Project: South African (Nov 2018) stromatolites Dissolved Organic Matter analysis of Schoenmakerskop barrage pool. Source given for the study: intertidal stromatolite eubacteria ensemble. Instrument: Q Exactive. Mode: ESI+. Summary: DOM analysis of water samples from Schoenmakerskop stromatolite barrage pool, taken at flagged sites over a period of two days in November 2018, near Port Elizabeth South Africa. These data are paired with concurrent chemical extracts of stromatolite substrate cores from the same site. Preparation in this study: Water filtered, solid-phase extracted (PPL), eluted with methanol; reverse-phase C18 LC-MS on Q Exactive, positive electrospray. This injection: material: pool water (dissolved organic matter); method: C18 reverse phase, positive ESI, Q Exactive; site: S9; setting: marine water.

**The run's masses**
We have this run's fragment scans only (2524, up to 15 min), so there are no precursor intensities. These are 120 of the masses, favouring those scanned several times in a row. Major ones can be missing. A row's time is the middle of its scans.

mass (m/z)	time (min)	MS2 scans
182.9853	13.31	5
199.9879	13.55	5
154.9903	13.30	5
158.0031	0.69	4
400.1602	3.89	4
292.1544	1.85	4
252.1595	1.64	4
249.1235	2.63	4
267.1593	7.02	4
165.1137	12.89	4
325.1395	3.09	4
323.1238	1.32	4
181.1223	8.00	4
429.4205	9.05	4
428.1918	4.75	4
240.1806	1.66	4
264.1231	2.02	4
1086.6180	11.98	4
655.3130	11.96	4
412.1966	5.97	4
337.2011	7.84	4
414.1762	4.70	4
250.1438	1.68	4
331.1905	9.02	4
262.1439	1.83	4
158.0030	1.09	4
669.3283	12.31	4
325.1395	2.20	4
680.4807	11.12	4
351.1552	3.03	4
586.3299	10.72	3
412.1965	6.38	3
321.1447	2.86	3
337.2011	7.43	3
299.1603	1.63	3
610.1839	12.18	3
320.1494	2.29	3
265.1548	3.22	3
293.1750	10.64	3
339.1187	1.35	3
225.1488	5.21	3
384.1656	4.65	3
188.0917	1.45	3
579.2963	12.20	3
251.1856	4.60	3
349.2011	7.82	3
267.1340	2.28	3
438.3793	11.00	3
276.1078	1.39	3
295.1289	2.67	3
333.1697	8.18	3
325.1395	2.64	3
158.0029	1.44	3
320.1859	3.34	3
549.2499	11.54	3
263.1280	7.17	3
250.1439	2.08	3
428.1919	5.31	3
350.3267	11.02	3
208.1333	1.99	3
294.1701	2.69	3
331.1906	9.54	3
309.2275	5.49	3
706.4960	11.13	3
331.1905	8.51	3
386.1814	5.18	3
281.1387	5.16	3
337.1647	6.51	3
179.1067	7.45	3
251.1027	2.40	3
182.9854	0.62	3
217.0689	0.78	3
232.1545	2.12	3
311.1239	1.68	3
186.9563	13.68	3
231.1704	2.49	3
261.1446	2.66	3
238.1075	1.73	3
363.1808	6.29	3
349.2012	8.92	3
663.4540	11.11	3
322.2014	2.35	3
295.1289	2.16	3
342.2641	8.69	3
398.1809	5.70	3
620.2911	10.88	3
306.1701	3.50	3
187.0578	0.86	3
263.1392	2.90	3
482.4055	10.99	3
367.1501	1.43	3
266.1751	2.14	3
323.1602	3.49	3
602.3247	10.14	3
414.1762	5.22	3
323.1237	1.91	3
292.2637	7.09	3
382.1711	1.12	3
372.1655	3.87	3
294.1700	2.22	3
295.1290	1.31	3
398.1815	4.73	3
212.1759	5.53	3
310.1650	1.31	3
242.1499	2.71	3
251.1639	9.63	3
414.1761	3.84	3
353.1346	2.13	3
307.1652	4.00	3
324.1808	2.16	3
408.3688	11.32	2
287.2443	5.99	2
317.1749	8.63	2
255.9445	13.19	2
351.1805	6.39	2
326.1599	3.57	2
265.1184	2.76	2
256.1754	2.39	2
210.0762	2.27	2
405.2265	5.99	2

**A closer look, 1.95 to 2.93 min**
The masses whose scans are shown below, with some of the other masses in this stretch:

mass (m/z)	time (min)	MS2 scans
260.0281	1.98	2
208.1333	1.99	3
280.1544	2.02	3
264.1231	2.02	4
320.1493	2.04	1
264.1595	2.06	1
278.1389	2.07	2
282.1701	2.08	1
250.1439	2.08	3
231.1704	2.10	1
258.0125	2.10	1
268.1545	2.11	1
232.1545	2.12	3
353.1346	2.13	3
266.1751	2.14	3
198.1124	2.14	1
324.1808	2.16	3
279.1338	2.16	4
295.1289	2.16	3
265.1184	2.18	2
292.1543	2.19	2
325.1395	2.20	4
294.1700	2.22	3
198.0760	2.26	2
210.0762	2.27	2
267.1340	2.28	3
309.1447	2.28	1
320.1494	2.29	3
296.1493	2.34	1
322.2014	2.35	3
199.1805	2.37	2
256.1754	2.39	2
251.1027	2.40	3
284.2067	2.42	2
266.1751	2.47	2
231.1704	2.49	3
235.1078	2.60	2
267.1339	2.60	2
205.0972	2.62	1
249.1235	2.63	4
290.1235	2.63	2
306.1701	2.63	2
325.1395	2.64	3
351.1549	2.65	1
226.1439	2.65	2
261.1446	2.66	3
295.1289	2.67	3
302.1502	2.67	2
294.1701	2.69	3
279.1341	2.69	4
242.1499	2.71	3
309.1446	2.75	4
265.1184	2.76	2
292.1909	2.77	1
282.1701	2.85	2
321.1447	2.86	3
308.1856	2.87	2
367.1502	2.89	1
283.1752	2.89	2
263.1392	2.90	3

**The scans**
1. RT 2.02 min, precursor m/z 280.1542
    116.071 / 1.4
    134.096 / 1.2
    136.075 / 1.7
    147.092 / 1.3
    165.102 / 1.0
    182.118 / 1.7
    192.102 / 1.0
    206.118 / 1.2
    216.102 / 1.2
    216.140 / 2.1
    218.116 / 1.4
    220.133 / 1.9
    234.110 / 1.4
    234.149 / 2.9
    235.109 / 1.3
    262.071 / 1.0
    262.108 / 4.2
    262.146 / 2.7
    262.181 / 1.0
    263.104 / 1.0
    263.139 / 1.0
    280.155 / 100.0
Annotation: Best ion formula, uncertain: C15H22NO4+. Estimated probability 0.81.
Annotated peaks:
- 116.071 = C5H10NO2+
- 134.096 = C9H12N+
- 136.075 = C8H10NO+
- 182.118 = C10H16NO2+ loss of C5H6O2
- 192.102 = C11H14NO2+ loss of C4H8O2
- 206.118 = C12H16NO2+ loss of C3H6O2
- 216.102 = C13H14NO2+
- 220.133 = C13H18NO2+ loss of C2H4O2
- 234.149 = C14H20NO2+ loss of CH2O2
- 280.155 = C15H22NO4+ precursor

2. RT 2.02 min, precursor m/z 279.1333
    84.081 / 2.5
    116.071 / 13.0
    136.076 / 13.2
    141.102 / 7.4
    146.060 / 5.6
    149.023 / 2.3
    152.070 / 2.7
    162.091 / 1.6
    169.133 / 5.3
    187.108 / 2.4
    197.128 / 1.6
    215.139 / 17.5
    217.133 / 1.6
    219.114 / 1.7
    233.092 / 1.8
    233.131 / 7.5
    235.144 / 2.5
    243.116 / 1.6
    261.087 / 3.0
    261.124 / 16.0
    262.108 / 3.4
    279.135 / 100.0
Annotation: Ion C14H19N2O4+, likely [M+H]+ of C14H18N2O4; structure open. Estimated probability 0.77.
Annotated peaks:
- 84.081 = C5H10N+
- 116.071 = C5H10NO2+
- 136.076 = C8H10NO+
- 141.102 = C7H13N2O+
- 146.060 = C9H8NO+
- 149.023 = C8H5O3+
- 152.070 = C8H10NO2+
- 162.091 = C10H12NO+
- 187.108 = C8H15N2O3+ loss of C6H4O
- 197.128 = C10H17N2O2+ loss of C4H2O2
- 217.133 = C13H17N2O+ loss of CH2O3
- 219.114 = C12H15N2O2+ loss of C2H4O2
- 233.092 = C12H13N2O3+ loss of C2H6O
- 235.144 = C13H19N2O2+ loss of CO2
- 261.124 = C14H17N2O3+ loss of H2O
- 262.108 = C14H16NO4+ loss of NH3
- 279.135 = C14H19N2O4+ precursor

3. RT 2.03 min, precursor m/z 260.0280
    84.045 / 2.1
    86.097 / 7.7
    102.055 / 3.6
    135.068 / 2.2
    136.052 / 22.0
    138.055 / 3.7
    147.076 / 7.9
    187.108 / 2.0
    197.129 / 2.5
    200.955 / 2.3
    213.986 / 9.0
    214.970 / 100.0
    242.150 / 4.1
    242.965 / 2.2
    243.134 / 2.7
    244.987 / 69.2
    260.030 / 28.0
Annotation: Best ion formula, uncertain: C10H15BrNO2+. Estimated probability 0.85.
Annotated peaks:
- 86.097 = C5H12N+
- 136.052 = C8H8O2+•
- 213.986 = C8H9BrNO+ loss of C2H6O
- 214.970 = C8H8BrO2+ loss of C2H7N
- 260.030 = C10H15BrNO2+ precursor

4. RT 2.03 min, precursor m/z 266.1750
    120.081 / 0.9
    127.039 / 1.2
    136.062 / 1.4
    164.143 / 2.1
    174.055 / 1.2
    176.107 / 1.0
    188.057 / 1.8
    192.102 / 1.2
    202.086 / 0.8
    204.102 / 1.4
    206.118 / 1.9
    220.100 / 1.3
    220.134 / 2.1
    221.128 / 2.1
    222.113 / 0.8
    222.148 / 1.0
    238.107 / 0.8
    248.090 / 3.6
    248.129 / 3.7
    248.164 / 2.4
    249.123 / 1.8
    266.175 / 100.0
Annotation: Best ion formula, uncertain: C15H24NO3+.

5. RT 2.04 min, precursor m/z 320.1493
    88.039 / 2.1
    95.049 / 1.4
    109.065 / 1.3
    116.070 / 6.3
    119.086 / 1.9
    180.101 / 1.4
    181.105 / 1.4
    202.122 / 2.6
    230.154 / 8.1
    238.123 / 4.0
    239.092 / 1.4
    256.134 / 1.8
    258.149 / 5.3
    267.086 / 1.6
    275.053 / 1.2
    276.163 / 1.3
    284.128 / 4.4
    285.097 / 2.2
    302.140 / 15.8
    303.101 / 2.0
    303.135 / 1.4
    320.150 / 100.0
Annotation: Ion C17H22NO5+, likely [M+H]+ of C17H21NO5; structure open. Estimated probability 0.91.
Annotated peaks:
- 88.039 = C3H6NO2+
- 95.049 = C6H7O+
- 109.065 = C7H9O+
- 116.070 = C5H10NO2+
- 119.086 = C9H11+
- 180.101 = C10H14NO2+
- 202.122 = C13H16NO+
- 230.154 = C15H20NO+ loss of C2H2O4
- 238.123 = C16H16NO+
- 239.092 = C12H15O5+ loss of C5H7N
- 256.134 = C16H18NO2+ loss of CH2O2 + H2O
- 258.149 = C16H20NO2+ loss of CH2O3
- 284.128 = C17H18NO3+ loss of 2 H2O
- 320.150 = C17H22NO5+ precursor

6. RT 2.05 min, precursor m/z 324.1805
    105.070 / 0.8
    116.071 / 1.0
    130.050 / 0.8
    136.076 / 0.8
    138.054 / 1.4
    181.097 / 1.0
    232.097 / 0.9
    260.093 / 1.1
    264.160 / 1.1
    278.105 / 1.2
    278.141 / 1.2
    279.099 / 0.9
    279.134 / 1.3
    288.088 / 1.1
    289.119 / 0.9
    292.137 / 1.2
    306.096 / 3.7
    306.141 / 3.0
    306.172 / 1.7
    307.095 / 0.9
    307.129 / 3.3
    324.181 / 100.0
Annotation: Best ion formula, uncertain: C17H26NO5+.

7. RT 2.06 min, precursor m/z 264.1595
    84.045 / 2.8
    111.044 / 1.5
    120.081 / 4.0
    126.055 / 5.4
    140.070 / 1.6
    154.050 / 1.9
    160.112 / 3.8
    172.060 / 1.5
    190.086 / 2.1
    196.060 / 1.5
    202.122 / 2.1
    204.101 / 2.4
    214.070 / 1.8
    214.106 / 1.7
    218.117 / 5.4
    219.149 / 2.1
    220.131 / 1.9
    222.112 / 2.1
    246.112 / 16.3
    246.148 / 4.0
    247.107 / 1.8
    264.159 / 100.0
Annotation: Best ion formula, uncertain: C15H22NO3+. Estimated probability 0.89.
Annotated peaks:
- 84.045 = C4H6NO+
- 111.044 = C6H7O2+
- 120.081 = C8H10N+
- 126.055 = C6H8NO2+
- 140.070 = C7H10NO2+
- 154.050 = C7H8NO3+
- 160.112 = C11H14N+
- 190.086 = C11H12NO2+ loss of C4H10O
- 202.122 = C13H16NO+ loss of C2H6O2
- 204.101 = C12H14NO2+ loss of C3H8O
- 218.117 = C13H16NO2+ loss of C2H6O
- 222.112 = C12H16NO3+ loss of C3H6
- 246.148 = C15H20NO2+ loss of H2O
- 264.159 = C15H22NO3+ precursor

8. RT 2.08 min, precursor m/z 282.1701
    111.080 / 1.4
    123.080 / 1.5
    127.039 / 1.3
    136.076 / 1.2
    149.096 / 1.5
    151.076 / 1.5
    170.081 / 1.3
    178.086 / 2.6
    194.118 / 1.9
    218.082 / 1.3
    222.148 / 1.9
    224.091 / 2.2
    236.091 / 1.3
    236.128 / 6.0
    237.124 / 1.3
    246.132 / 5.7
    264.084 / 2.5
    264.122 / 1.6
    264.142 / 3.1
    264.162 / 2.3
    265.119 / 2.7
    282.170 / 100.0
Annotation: Ion C15H24NO4+, likely [M+H]+ of C15H23NO4; structure open. Estimated probability 0.82.
Annotated peaks:
- 111.080 = C7H11O+
- 123.080 = C8H11O+
- 127.039 = C6H7O3+
- 136.076 = C8H10NO+
- 149.096 = C10H13O+
- 151.076 = C9H11O2+
- 170.081 = C8H12NO3+
- 178.086 = C10H12NO2+
- 194.118 = C11H16NO2+ loss of C4H8O2
- 222.148 = C13H20NO2+ loss of C2H4O2
- 224.091 = C11H14NO4+ loss of C4H10
- 236.128 = C13H18NO3+ loss of C2H6O
- 282.170 = C15H24NO4+ precursor

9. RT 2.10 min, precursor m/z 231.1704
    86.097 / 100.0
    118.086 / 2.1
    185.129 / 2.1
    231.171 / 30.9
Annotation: Tentatively H-Ile-Val-OH, CCC(C)C(N)C(=O)NC(C(=O)O)C(C)C or a related isomer (C11H22N2O3, [M+H]+). Estimated probability 0.51.
Annotated peaks:
- 86.097 = C5H12N+
- 231.171 = C11H23N2O3+ precursor

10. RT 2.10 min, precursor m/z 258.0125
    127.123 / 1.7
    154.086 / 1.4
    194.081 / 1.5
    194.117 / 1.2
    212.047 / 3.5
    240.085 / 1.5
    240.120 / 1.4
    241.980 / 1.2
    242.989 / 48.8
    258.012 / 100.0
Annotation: Formula candidates: C10H13BrNO2+, score 0.68. Top candidate: [M+H]+ of C10H12BrNO2.

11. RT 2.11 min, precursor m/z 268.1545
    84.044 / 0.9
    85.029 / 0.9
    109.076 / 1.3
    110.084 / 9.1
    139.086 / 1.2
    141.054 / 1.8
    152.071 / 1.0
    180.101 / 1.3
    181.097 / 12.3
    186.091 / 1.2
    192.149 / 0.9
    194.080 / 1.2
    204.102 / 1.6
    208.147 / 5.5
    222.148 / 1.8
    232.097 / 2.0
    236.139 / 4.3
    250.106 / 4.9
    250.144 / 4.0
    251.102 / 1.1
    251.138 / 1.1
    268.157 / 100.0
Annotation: Losses from the precursor: H2O to 250.144, CH2O2 to 222.148. By mass alone: 152.071 C8H10NO2+, 141.054 C7H9O3+, 109.076 C6H9N2+, 85.029 C4H5O2+, 84.044 C4H6NO+.

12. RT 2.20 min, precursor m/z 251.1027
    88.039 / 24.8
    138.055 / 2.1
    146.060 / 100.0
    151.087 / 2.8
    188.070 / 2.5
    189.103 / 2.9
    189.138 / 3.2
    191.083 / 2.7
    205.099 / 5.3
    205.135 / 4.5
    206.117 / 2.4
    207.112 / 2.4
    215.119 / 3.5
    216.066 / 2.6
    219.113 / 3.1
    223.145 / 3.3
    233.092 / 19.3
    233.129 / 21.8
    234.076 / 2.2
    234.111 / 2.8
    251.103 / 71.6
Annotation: Ion C12H15N2O4+, likely [M+H]+ of C12H14N2O4; structure open. Estimated probability 0.76.
Ranked candidates for C12H14N2O4 [M+H]+:
- COC(=O)C(N)CC1(O)C(=O)Nc2ccccc21 (in silico) (10%)
- not listed (90%)
Annotated peaks:
- 88.039 = C3H6NO2+
- 146.060 = C9H8NO+
- 233.092 = C12H13N2O3+ loss of H2O
- 251.103 = C12H15N2O4+ precursor

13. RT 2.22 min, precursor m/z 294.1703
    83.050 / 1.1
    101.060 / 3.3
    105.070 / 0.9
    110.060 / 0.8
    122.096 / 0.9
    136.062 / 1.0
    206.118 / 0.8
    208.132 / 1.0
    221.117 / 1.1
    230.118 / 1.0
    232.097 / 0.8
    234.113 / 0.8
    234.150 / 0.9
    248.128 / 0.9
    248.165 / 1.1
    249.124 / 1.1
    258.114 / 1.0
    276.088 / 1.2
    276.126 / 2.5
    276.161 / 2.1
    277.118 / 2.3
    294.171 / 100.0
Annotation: Composition C16H24NO4+; not identified further. Estimated probability 0.96.
Annotated peaks:
- 83.050 = C5H7O+
- 101.060 = C5H9O2+
- 105.070 = C8H9+
- 110.060 = C6H8NO+
- 122.096 = C8H12N+
- 206.118 = C12H16NO2+ loss of C4H8O2
- 208.132 = C12H18NO2+ loss of C4H6O2
- 221.117 = C13H17O3+ loss of C3H7NO
- 230.118 = C14H16NO2+
- 232.097 = C13H14NO3+
- 248.128 = C14H18NO3+ loss of C2H6O
- 248.165 = C15H22NO2+ loss of CH2O2
- 294.171 = C16H24NO4+ precursor

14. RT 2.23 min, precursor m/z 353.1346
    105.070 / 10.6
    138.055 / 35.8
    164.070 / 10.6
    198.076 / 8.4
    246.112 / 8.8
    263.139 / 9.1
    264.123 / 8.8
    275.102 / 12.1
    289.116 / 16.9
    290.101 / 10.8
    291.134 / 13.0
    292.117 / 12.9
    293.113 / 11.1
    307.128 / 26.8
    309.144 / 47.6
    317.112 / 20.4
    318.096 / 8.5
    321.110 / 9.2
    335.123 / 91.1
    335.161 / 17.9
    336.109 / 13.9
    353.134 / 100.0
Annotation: Composition C16H21N2O7+; not identified further. Estimated probability 0.99.
Annotated peaks:
- 105.070 = C8H9+
- 138.055 = C7H8NO2+
- 164.070 = C9H10NO2+
- 198.076 = C9H12NO4+
- 246.112 = C14H16NO3+
- 263.139 = C14H19N2O3+ loss of C2H2O4
- 264.123 = C14H18NO4+ loss of C2H3NO3
- 275.102 = C14H15N2O4+ loss of C2H6O3
- 289.116 = C12H19NO7+•
- 290.101 = C15H16NO5+ loss of CH5NO2
- 291.134 = C15H19N2O4+ loss of CH2O3
- 292.117 = C15H18NO5+ loss of CH3NO2
- 293.113 = C14H17N2O5+ loss of C2H4O2
- 307.128 = C15H19N2O5+ loss of CH2O2
- 309.144 = C15H21N2O5+ loss of CO2
- 335.123 = C16H19N2O6+ loss of H2O
- 353.134 = C16H21N2O7+ precursor

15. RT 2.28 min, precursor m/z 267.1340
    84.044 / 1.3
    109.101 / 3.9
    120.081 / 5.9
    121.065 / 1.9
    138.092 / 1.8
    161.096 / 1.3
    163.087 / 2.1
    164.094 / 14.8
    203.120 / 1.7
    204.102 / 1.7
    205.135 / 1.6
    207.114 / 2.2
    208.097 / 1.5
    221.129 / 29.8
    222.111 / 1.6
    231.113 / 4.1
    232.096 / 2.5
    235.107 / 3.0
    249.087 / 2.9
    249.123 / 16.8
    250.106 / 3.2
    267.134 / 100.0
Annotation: Ion C13H19N2O4+, likely [M+H]+ of C13H18N2O4; structure open. Estimated probability 0.72.
Annotated peaks:
- 84.044 = C4H6NO+
- 109.101 = C8H13+
- 120.081 = C8H10N+
- 121.065 = C8H9O+
- 138.092 = C8H12NO+
- 161.096 = C11H13O+
- 163.087 = C9H11N2O+
- 164.094 = C9H12N2O+•
- 204.102 = C12H14NO2+ loss of CH5NO2
- 208.097 = C11H14NO3+ loss of C2H5NO
- 221.129 = C12H17N2O2+ loss of CH2O2
- 231.113 = C13H15N2O2+ loss of 2 H2O
- 232.096 = C13H14NO3+ loss of H2O + NH3
- 235.107 = C12H15N2O3+ loss of CH4O
- 249.123 = C13H17N2O3+ loss of H2O
- 267.134 = C13H19N2O4+ precursor

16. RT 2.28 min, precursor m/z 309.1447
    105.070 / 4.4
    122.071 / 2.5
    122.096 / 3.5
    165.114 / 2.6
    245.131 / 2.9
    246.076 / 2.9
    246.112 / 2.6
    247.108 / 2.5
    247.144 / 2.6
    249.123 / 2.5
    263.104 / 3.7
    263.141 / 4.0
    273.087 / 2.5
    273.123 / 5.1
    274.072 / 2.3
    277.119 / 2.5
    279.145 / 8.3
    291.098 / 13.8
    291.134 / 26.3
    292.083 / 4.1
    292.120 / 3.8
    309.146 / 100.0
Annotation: Composition C15H21N2O5+; not identified further. Estimated probability 0.98.
Annotated peaks:
- 105.070 = C8H9+
- 122.096 = C8H12N+
- 246.076 = C13H12NO4+
- 246.112 = C14H16NO3+ loss of CH5NO2
- 247.108 = C13H15N2O3+ loss of C2H6O2
- 247.144 = C14H19N2O2+ loss of CH2O3
- 249.123 = C13H17N2O3+ loss of C2H4O2
- 273.123 = C15H17N2O3+ loss of 2 H2O
- 277.119 = C14H17N2O4+ loss of CH4O
- 291.134 = C15H19N2O4+ loss of H2O
- 309.146 = C15H21N2O5+ precursor

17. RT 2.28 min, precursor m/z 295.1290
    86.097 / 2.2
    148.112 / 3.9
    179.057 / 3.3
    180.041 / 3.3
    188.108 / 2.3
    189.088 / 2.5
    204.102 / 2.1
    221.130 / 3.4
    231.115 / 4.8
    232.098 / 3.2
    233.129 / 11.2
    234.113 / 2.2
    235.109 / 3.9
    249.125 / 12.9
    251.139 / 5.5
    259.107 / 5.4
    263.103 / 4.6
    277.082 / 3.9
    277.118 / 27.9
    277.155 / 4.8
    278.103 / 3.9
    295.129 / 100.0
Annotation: Composition C14H19N2O5+; not identified further. Estimated probability 1.00.
Annotated peaks:
- 86.097 = C5H12N+
- 148.112 = C10H14N+
- 179.057 = C9H9NO3+•
- 180.041 = C9H8O4+•
- 188.108 = C12H14NO+
- 204.102 = C12H14NO2+ loss of C2H5NO3
- 233.129 = C13H17N2O2+ loss of CH2O3
- 234.113 = C13H16NO3+ loss of CH3NO2
- 251.139 = C13H19N2O3+ loss of CO2
- 259.107 = C14H15N2O3+ loss of 2 H2O
- 263.103 = C13H15N2O4+ loss of CH4O
- 277.118 = C14H17N2O4+ loss of H2O
- 278.103 = C14H16NO5+ loss of NH3
- 295.129 = C14H19N2O5+ precursor

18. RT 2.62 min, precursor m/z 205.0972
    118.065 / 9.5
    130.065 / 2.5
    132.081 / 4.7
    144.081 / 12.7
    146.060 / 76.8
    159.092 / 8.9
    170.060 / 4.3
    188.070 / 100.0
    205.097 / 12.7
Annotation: Neutral formula C11H12N2O2 ([M+H]+); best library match Tryptophan, SMILES c1[nH]c2ccccc2c1CC(N)C(=O)O. Ambiguous: O=C(O)CNCc1c[nH]c2ccccc12 fits too.
Annotated peaks:
- 118.065 = C8H8N+ loss of C3H5NO2
- 130.065 = C9H8N+ loss of C2H5NO2
- 132.081 = C9H10N+ loss of C2H3NO2
- 144.081 = C10H10N+ loss of CH3NO2
- 146.060 = C9H8NO+ loss of C2H5NO
- 159.092 = C10H11N2+ loss of CH2O2
- 170.060 = C11H8NO+ loss of H2O + NH3
- 188.070 = C11H10NO2+ loss of NH3
- 205.097 = C11H13N2O2+ precursor

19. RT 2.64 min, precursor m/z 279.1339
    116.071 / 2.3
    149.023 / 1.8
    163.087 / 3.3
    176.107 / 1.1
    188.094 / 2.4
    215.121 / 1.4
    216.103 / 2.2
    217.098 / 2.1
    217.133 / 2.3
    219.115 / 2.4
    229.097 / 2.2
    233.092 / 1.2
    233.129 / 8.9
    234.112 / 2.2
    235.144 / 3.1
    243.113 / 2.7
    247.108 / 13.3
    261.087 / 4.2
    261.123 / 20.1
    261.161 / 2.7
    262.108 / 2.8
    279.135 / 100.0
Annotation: Composition C14H19N2O4+; not identified further. Estimated probability 0.95.
Annotated peaks:
- 116.071 = C5H10NO2+
- 149.023 = C8H5O3+
- 163.087 = C9H11N2O+
- 176.107 = C11H14NO+
- 188.094 = C11H12N2O+•
- 216.103 = C13H14NO2+ loss of CH5NO2
- 217.098 = C12H13N2O2+ loss of C2H6O2
- 217.133 = C13H17N2O+ loss of CH2O3
- 229.097 = C13H13N2O2+
- 233.092 = C12H13N2O3+ loss of C2H6O
- 233.129 = C13H17N2O2+ loss of CH2O2
- 234.112 = C13H16NO3+ loss of CH3NO
- 235.144 = C13H19N2O2+ loss of CO2
- 243.113 = C14H15N2O2+ loss of 2 H2O
- 247.108 = C13H15N2O3+ loss of CH4O
- 261.123 = C14H17N2O3+ loss of H2O
- 262.108 = C14H16NO4+ loss of NH3
- 279.135 = C14H19N2O4+ precursor

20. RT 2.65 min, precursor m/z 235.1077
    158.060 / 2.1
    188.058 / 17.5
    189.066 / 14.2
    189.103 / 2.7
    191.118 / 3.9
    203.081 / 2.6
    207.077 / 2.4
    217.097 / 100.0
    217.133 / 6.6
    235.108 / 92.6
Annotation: Composition C12H15N2O3+; not identified further. Estimated probability 1.00.
Annotated peaks:
- 188.058 = C10H8N2O2+•
- 189.066 = C10H9N2O2+ loss of C2H6O
- 217.097 = C12H13N2O2+ loss of H2O
- 235.108 = C12H15N2O3+ precursor

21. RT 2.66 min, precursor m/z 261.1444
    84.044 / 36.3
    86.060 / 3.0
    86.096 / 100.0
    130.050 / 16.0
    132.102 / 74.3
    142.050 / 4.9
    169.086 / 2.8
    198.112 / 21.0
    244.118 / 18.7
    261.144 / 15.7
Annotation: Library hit: gamma-Glutamylleucine; C11H20N2O5; [M+H]+; CC(C)CC(NC(=O)CCC(N)C(=O)O)C(=O)O. A positional isomer or stereoisomer could give the same spectrum.
Annotated peaks:
- 84.044 = C4H6NO+
- 86.060 = C4H8NO+
- 86.096 = C5H12N+
- 130.050 = C5H8NO3+
- 132.102 = C6H14NO2+
- 142.050 = C6H8NO3+
- 169.086 = C9H13O3+ loss of C2H8N2O2
- 198.112 = C10H16NO3+ loss of CH5NO2
- 244.118 = C11H18NO5+ loss of NH3
- 261.144 = C11H21N2O5+ precursor

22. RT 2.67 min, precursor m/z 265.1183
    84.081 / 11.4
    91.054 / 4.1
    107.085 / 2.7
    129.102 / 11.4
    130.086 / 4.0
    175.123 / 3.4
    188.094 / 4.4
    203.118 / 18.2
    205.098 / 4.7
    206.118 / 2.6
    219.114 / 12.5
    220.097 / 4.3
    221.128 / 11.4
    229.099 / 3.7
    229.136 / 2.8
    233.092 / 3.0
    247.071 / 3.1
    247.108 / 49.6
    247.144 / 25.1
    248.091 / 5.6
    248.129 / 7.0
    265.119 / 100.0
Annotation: Composition C13H17N2O4+; not identified further. Estimated probability 0.99.
Annotated peaks:
- 84.081 = C5H10N+
- 91.054 = C7H7+
- 107.085 = C8H11+
- 129.102 = C6H13N2O+
- 130.086 = C6H12NO2+
- 175.123 = C11H15N2+ loss of C2H2O4
- 203.118 = C12H15N2O+ loss of CH2O3
- 206.118 = C12H16NO2+ loss of CHNO2
- 220.097 = C12H14NO3+ loss of CH3NO
- 221.128 = C12H17N2O2+ loss of CO2
- 233.092 = C12H13N2O3+ loss of CH4O
- 247.108 = C13H15N2O3+ loss of H2O
- 248.091 = C13H14NO4+ loss of NH3
- 265.119 = C13H17N2O4+ precursor

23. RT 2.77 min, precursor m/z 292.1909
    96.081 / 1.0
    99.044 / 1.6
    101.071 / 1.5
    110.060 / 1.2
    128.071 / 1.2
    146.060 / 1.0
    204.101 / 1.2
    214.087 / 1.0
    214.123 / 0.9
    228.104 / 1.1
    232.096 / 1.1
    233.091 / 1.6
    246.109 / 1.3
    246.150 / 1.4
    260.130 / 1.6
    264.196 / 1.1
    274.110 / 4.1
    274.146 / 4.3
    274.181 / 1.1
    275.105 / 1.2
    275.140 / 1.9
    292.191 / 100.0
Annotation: Losses from the precursor: CO to 264.196. By mass alone: 128.071 C6H10NO2+, 110.060 C6H8NO+, 101.071 C4H9N2O+, 99.044 C5H7O2+, 96.081 C6H10N+.

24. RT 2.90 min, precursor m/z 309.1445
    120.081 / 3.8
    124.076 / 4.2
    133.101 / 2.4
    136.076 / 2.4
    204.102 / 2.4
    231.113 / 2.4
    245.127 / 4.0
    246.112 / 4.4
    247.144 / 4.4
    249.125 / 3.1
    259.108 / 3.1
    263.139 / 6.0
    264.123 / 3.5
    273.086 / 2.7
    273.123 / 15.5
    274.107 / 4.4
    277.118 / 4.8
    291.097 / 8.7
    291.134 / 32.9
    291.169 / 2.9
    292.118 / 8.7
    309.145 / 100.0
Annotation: Composition C15H21N2O5+; not identified further. Estimated probability 0.99.
Annotated peaks:
- 120.081 = C8H10N+
- 124.076 = C7H10NO+
- 133.101 = C10H13+
- 136.076 = C8H10NO+
- 204.102 = C12H14NO2+
- 231.113 = C13H15N2O2+ loss of C2H6O3
- 246.112 = C14H16NO3+ loss of CH5NO2
- 247.144 = C14H19N2O2+ loss of CH2O3
- 259.108 = C14H15N2O3+
- 263.139 = C14H19N2O3+ loss of CH2O2
- 264.123 = C14H18NO4+ loss of CH3NO
- 273.123 = C15H17N2O3+ loss of 2 H2O
- 274.107 = C15H16NO4+ loss of H2O + NH3
- 277.118 = C14H17N2O4+ loss of CH4O
- 291.134 = C15H19N2O4+ loss of H2O
- 292.118 = C15H18NO5+ loss of NH3
- 309.145 = C15H21N2O5+ precursor

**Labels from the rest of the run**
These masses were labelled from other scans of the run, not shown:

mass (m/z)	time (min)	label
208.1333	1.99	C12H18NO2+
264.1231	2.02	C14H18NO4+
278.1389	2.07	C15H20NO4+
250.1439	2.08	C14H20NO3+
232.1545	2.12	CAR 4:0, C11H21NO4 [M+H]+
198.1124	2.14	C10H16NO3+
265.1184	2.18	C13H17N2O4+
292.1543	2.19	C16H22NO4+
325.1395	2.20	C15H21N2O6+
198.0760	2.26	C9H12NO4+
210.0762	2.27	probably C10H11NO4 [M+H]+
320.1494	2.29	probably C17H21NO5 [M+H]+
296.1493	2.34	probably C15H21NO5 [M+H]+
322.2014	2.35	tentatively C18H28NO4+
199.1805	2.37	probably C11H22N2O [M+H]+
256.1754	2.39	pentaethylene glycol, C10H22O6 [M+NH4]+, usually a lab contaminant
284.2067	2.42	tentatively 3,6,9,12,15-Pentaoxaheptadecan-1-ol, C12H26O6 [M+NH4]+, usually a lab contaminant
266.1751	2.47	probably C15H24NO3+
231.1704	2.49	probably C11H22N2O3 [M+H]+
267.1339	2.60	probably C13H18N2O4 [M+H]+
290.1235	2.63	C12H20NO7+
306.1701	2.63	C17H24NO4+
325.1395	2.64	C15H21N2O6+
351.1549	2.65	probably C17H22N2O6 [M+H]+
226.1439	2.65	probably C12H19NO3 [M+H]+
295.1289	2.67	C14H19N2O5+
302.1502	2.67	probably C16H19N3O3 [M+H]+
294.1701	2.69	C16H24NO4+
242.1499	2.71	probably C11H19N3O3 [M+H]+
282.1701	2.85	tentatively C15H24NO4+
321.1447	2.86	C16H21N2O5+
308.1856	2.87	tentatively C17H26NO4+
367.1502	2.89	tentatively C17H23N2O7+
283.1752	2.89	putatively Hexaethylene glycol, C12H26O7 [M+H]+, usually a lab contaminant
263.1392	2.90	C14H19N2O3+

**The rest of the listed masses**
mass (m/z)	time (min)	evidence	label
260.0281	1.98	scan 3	tentatively C10H15BrNO2+
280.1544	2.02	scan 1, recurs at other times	tentatively C15H22NO4+ (perhaps background, or a peak's tail)
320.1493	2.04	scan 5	probably C17H21NO5 [M+H]+
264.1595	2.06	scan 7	tentatively C15H22NO3+
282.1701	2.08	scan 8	probably C15H23NO4 [M+H]+
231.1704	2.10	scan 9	tentatively H-Ile-Val-OH or an isomer, C11H22N2O3 [M+H]+
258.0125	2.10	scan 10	unlabelled
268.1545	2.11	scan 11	unlabelled
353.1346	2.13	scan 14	C16H21N2O7+
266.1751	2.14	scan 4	tentatively C15H24NO3+
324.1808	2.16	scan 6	tentatively C17H26NO5+
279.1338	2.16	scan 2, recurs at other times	probably C14H18N2O4 [M+H]+ (perhaps background, or a peak's tail)
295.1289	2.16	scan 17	C14H19N2O5+
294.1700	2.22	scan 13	C16H24NO4+
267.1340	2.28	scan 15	probably C13H18N2O4 [M+H]+
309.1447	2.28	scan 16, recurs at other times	C15H21N2O5+ (perhaps background, or a peak's tail)
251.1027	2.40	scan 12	probably C12H14N2O4 [M+H]+
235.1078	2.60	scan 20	C12H15N2O3+
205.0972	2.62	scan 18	putatively Tryptophan or an isomer, C11H12N2O2 [M+H]+
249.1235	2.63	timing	probably [M+H-H2O]+ of the molecule that gives 267.1339 (C13H18N2O4)
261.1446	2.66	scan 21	putatively gamma-Glutamylleucine or an isomer, C11H20N2O5 [M+H]+
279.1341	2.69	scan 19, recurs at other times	C14H19N2O4+ (perhaps background, or a peak's tail)
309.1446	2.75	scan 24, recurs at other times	C15H21N2O5+ (perhaps background, or a peak's tail)
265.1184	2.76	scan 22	C13H17N2O4+
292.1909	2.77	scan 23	unlabelled

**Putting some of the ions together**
- At 2.60 min, 2 masses probably come from one molecule, C13H18N2O4: 267.1339 [M+H]+ and 249.1235 [M+H-H2O]+.